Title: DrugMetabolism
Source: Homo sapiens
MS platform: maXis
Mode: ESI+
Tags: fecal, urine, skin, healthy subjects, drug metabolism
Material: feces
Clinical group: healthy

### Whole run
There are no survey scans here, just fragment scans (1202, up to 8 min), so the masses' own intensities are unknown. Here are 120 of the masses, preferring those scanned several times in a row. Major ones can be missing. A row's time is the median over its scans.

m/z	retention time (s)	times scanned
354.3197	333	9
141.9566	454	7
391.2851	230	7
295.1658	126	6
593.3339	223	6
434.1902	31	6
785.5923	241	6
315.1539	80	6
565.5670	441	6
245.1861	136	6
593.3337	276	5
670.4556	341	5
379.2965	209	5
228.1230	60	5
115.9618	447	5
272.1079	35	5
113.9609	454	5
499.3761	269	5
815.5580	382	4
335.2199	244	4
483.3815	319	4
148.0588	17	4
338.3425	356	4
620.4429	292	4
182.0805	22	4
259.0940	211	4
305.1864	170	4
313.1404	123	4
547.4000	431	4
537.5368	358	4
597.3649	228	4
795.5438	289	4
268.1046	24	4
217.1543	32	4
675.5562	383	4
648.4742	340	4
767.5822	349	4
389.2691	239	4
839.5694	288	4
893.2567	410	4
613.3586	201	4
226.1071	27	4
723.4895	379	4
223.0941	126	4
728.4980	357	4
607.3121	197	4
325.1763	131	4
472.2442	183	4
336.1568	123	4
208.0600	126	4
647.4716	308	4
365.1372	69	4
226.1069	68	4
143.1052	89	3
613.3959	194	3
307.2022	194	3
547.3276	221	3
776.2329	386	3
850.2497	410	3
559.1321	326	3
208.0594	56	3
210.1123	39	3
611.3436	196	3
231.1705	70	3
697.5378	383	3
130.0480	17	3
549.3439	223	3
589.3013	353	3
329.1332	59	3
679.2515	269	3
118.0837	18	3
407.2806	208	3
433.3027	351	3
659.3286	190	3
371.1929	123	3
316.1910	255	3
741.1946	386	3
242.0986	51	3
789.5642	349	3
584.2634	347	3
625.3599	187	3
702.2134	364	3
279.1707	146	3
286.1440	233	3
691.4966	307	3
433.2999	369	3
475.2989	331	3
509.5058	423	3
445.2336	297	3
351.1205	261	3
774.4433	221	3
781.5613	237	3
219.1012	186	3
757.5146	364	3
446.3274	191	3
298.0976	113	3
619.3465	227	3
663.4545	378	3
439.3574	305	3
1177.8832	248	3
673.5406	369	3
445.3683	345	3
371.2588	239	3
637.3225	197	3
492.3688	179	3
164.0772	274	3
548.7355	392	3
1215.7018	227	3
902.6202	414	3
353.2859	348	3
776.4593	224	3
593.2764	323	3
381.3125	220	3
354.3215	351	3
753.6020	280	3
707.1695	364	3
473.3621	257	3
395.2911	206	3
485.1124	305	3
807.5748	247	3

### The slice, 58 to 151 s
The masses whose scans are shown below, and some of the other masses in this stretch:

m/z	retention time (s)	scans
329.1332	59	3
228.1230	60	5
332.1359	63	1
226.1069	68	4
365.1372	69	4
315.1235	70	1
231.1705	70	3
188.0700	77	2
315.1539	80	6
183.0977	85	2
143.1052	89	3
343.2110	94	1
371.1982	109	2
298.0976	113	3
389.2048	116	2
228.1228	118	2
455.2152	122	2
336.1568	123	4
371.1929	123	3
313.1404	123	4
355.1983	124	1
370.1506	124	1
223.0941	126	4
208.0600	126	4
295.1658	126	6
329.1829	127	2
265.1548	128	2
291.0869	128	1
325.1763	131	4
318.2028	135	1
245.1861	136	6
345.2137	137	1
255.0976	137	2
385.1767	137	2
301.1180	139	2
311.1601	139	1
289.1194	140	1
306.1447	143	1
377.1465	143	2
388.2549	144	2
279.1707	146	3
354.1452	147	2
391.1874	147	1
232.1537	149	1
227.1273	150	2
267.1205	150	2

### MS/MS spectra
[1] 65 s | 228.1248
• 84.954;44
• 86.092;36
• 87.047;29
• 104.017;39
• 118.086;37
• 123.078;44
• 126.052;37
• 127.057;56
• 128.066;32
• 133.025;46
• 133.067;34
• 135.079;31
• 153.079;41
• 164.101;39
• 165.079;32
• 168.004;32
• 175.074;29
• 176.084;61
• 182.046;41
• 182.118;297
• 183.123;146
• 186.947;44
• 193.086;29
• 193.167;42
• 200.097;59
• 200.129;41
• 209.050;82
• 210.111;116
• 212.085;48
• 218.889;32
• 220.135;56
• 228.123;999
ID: Tentative composition C11H18NO4+. This scan alone may not settle the call.

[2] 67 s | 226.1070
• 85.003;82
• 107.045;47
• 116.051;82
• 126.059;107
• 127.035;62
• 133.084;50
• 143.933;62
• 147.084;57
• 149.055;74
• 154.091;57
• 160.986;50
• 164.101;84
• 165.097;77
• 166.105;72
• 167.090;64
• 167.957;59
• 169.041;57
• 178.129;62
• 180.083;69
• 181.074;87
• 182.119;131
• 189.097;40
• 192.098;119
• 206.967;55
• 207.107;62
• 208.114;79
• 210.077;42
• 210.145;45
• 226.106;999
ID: Tentative composition C11H16NO4+. The call may need more than this one scan.

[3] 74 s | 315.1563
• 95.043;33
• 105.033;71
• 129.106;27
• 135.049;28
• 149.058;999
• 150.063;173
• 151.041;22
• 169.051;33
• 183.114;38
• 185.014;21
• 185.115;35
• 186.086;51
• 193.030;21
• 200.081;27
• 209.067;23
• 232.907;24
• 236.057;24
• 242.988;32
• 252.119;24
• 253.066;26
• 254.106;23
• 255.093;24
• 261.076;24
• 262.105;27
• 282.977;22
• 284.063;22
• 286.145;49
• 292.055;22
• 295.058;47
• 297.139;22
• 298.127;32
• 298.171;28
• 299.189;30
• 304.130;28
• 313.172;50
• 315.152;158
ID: Formula candidates: C14H23N2O6+ 0.11. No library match.

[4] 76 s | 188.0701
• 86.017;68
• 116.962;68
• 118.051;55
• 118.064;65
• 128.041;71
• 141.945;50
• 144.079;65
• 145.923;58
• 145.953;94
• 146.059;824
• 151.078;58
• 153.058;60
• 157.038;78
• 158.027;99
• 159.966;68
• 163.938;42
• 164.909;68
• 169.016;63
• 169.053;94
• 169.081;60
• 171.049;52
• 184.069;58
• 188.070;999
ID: Ion formula C11H10NO2+; adduct and structure open. Estimated probability 0.97.
Fragment ions: 118.064 C8H8N+ (loss of C3H2O2); 144.079 C10H10N+ (loss of CO2); 146.059 C9H8NO+ (loss of C2H2O); 188.070 C11H10NO2+ precursor

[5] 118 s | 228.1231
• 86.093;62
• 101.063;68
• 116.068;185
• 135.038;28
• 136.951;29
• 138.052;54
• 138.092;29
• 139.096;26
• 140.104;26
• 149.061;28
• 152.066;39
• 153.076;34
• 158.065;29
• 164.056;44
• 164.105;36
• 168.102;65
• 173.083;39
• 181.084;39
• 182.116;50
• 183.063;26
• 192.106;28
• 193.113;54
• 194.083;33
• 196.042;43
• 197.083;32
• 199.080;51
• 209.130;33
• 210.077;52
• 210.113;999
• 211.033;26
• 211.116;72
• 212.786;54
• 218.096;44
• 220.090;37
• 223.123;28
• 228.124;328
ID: [M+H]+ of C11H17NO4; a weak lead is Dimetofrine, CNCC(O)c1cc(OC)c(O)c(OC)c1 or something close to it. Estimated probability 0.56.
Fragment ions: 168.102 C9H14NO2+ (loss of C2H4O2); 182.116 C10H16NO2+ (loss of CH2O2); 210.113 C11H16NO3+ (loss of H2O); 228.124 C11H18NO4+ precursor
Possible structures for C11H17NO4 [M+H]+ (probability): Dimetofrine, CNCC(O)c1cc(OC)c(O)c(OC)c1: 0.36; other: 0.64

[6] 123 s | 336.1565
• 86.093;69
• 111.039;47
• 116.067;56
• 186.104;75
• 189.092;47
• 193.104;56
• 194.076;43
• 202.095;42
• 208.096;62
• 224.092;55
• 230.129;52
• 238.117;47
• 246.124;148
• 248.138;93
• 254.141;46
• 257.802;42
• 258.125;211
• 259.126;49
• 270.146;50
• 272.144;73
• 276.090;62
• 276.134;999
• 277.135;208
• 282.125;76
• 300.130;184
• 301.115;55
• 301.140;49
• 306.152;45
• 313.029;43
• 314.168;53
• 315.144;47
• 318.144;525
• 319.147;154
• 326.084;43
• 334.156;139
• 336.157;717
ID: Ion C16H22N3O5+, likely [M+H]+ of C16H21N3O5; structure open. Estimated probability 0.90.
Fragment ions: 194.076 C5H12N3O5+; 208.096 C11H14NO3+; 224.092 C11H14NO4+; 238.117 C11H16N3O3+ (loss of C5H6O2); 248.138 C13H18N3O2+ (loss of C3H4O3); 276.134 C14H18N3O3+ (loss of C2H4O2); 301.115 C16H17N2O4+ (loss of H2O + NH3); 318.144 C16H20N3O4+ (loss of H2O); 336.157 C16H22N3O5+ precursor

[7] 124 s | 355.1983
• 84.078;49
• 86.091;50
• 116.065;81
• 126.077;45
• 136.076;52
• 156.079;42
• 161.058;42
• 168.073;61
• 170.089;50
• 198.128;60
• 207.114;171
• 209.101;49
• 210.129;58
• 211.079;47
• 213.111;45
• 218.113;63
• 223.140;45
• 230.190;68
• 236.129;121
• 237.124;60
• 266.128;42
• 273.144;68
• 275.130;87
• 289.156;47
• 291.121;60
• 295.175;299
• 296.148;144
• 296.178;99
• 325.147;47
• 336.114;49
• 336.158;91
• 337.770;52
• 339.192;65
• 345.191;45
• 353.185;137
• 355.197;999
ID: Losses from the precursor: C2H4O2 to 295.175. Low-mass fragments fit 136.076 C8H10NO+. Possible markers: 136.076 (tyrosine immonium). No confident formula. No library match.

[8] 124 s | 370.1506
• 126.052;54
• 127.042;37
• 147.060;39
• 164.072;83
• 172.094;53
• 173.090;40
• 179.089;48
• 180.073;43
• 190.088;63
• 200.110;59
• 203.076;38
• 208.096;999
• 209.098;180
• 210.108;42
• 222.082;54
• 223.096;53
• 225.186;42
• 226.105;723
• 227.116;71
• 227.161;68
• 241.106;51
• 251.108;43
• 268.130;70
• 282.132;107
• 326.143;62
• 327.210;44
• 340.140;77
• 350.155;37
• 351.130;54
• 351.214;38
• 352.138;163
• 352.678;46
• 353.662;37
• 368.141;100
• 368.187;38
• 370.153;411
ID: Losses from the precursor: H2O to 352.138, C6H10O5 to 208.096. No confident formula. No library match.

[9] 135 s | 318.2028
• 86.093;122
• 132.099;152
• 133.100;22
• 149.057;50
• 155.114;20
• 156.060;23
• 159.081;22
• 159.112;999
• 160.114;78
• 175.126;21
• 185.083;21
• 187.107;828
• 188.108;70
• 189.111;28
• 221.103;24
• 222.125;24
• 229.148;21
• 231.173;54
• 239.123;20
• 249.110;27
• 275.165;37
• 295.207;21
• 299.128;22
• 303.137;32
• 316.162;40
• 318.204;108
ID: Ion C14H28N3O5+, likely [M+H]+ of C14H27N3O5; structure open. Estimated probability 0.92. Likely class: Carboxylic acids and derivatives.
Fragment ions: 159.112 C7H15N2O2+; 187.107 C8H15N2O3+; 318.204 C14H28N3O5+ precursor
Possible structures for C14H27N3O5 [M+H]+ (probability): Ser-Val-Leu, CC(C)CC(NC(=O)C(NC(=O)C(N)CO)C(C)C)C(=O)O: 0.25; Ser-Val-Ile, CCC(C)C(NC(=O)C(NC(=O)C(N)CO)C(C)C)C(=O)O: 0.12; other: 0.63

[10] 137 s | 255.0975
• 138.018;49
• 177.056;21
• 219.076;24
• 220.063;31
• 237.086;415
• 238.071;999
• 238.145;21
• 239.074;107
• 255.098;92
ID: Ion formula C11H15N2O5+; adduct and structure open. Estimated probability 1.00.
Fragment ions: 138.018 C6H4NO3+; 237.086 C11H13N2O4+ (loss of H2O); 238.071 C11H12NO5+ (loss of NH3); 255.098 C11H15N2O5+ precursor

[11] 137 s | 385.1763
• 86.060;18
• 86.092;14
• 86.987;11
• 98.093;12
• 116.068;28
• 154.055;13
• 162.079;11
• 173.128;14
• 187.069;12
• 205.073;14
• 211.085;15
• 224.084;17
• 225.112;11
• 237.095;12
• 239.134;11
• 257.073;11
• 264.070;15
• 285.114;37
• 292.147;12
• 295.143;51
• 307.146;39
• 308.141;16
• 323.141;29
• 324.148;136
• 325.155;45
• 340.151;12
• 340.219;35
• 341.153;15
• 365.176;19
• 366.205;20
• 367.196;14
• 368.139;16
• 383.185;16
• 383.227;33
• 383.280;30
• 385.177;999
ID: Losses from the precursor: C2H4O2 to 325.155. Low-mass fragments fit 86.060 C4H8NO+. No confident formula. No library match.

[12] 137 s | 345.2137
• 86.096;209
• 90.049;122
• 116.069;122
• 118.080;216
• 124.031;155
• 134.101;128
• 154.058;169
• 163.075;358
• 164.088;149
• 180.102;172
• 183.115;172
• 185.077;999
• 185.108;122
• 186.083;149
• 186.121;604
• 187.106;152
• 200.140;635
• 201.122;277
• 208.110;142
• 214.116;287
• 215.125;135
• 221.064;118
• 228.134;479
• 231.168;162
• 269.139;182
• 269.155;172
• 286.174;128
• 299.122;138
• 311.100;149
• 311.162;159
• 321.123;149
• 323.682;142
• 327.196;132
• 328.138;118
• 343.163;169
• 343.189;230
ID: Tentative composition C15H29N4O5+. The call may need more than this one scan.

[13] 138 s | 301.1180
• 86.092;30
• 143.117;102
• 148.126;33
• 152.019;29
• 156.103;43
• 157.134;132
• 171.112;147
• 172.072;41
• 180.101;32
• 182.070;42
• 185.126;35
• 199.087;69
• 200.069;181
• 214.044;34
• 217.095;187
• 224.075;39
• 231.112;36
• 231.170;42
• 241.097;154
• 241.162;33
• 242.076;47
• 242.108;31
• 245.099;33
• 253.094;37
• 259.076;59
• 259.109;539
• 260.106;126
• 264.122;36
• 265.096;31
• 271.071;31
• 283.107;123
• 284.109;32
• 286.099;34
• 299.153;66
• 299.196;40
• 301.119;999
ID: Tentative composition C16H17N2O4+. This scan alone may not settle the call.

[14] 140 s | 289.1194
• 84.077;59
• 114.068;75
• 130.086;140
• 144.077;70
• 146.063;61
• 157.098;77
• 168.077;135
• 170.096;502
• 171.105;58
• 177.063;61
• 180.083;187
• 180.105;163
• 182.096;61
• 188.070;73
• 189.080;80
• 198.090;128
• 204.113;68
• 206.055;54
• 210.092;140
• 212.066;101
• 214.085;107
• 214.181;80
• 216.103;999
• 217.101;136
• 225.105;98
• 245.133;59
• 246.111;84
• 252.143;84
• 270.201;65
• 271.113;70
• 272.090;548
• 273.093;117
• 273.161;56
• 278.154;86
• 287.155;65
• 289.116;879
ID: Ion C15H17N2O4+, likely [M+H]+ of C15H16N2O4; structure open.

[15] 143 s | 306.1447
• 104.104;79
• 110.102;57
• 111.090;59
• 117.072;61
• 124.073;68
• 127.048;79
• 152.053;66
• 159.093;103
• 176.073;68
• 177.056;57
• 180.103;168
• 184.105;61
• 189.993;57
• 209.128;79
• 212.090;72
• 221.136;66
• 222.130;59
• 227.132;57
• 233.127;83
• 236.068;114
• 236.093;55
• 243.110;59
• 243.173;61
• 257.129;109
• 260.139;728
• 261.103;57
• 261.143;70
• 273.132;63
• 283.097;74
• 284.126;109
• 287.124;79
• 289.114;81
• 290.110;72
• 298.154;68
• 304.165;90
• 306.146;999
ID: Elutes with scan 14, and the two masses fit one molecule, C15H16N2O4, as [M+H]+ there and [M+NH4]+ here. Without that clue: Losses from the precursor: CH2O2 to 260.139. Formula candidates: C15H20N3O4+ 0.19. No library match.

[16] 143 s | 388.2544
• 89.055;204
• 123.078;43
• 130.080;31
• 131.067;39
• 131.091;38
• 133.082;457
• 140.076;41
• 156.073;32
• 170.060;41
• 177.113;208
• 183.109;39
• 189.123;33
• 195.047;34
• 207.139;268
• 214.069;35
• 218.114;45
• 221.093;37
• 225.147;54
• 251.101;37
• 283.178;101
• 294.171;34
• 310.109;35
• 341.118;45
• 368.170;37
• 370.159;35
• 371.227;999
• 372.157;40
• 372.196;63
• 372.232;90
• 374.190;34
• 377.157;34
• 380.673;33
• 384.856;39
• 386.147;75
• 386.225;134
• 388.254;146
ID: Ion formula C16H38NO9+; adduct and structure open. This ion alone may not settle the call. Estimated probability 0.91.
Fragment ions: 177.113 C11H15NO+•; 225.147 C13H21O3+; 283.178 C15H25NO4+•; 371.227 C16H35O9+ (loss of NH3); 388.254 C16H38NO9+ precursor

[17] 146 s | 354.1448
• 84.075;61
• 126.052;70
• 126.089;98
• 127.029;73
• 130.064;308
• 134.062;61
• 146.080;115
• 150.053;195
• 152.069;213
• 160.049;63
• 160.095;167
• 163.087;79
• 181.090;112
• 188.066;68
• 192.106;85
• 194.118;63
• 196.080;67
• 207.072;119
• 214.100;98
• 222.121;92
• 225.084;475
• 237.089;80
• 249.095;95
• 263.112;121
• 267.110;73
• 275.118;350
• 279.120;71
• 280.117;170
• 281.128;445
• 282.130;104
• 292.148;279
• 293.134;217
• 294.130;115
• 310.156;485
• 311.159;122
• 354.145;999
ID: Losses from the precursor: CO2 to 310.156. Low-mass fragments fit 146.080 C6H12NO3+. No confident formula. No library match.

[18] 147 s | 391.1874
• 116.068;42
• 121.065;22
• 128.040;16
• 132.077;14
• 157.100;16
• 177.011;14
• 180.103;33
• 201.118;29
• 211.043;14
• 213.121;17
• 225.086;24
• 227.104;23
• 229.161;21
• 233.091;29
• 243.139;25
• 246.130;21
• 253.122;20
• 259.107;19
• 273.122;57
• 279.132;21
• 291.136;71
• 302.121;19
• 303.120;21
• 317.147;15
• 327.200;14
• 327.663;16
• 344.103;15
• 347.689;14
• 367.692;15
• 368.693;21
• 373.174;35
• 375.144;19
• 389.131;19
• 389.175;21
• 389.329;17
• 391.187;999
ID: Losses from the precursor: H2O to 373.174. Low-mass fragments fit 157.100 C12H13+, 121.065 C8H9O+. No confident formula. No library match.

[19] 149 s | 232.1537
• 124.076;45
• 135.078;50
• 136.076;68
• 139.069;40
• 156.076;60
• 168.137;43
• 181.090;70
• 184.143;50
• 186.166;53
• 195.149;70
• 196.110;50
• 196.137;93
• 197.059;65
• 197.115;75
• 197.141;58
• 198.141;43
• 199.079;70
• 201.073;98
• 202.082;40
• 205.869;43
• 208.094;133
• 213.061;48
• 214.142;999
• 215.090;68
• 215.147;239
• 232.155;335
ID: Tentative composition C11H22NO4+. Estimated probability 0.80.
Fragment ions: 168.137 C10H18NO+ (loss of CH2O2 + H2O); 197.115 C11H17O3+ (loss of H2O + NH3); 214.142 C11H20NO3+ (loss of H2O); 232.155 C11H22NO4+ precursor

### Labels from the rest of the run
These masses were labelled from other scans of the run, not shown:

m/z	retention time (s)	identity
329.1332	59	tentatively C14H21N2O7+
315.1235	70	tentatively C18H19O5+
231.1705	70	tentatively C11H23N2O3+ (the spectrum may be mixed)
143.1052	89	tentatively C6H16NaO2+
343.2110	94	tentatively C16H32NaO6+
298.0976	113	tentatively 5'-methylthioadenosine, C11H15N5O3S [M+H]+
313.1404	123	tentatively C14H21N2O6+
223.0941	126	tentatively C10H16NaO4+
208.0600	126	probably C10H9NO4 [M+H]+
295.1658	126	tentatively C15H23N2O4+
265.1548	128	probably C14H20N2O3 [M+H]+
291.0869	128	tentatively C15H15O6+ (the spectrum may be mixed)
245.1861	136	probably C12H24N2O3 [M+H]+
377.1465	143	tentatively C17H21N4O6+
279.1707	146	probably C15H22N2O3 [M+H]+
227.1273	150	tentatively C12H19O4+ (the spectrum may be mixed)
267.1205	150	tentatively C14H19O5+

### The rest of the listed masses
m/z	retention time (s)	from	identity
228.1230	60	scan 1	tentatively C11H18NO4+
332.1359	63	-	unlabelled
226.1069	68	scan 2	tentatively C11H16NO4+
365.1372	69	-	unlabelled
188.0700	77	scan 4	C11H10NO2+
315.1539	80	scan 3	unlabelled
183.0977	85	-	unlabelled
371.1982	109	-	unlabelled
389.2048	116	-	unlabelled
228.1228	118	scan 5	tentatively Dimetofrine or an isomer, C11H17NO4 [M+H]+
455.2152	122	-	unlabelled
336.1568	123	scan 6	probably C16H21N3O5 [M+H]+
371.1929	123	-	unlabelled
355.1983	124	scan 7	unlabelled
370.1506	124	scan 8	unlabelled
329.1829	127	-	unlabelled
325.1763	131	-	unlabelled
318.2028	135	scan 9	probably C14H27N3O5 [M+H]+
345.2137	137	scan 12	tentatively C15H29N4O5+
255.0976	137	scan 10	C11H15N2O5+
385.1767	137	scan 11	unlabelled
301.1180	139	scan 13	tentatively C16H17N2O4+
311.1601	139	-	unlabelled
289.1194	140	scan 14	probably C15H16N2O4 [M+H]+
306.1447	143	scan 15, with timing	probably [M+NH4]+ of the molecule that gives 289.1194 (C15H16N2O4)
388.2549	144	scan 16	probably C16H38NO9+
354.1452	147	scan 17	unlabelled
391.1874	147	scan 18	unlabelled
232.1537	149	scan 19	tentatively C11H22NO4+

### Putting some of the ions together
- At 140 s, 2 masses probably come from one molecule, C15H16N2O4: 289.1194 [M+H]+ and 306.1447 [M+NH4]+.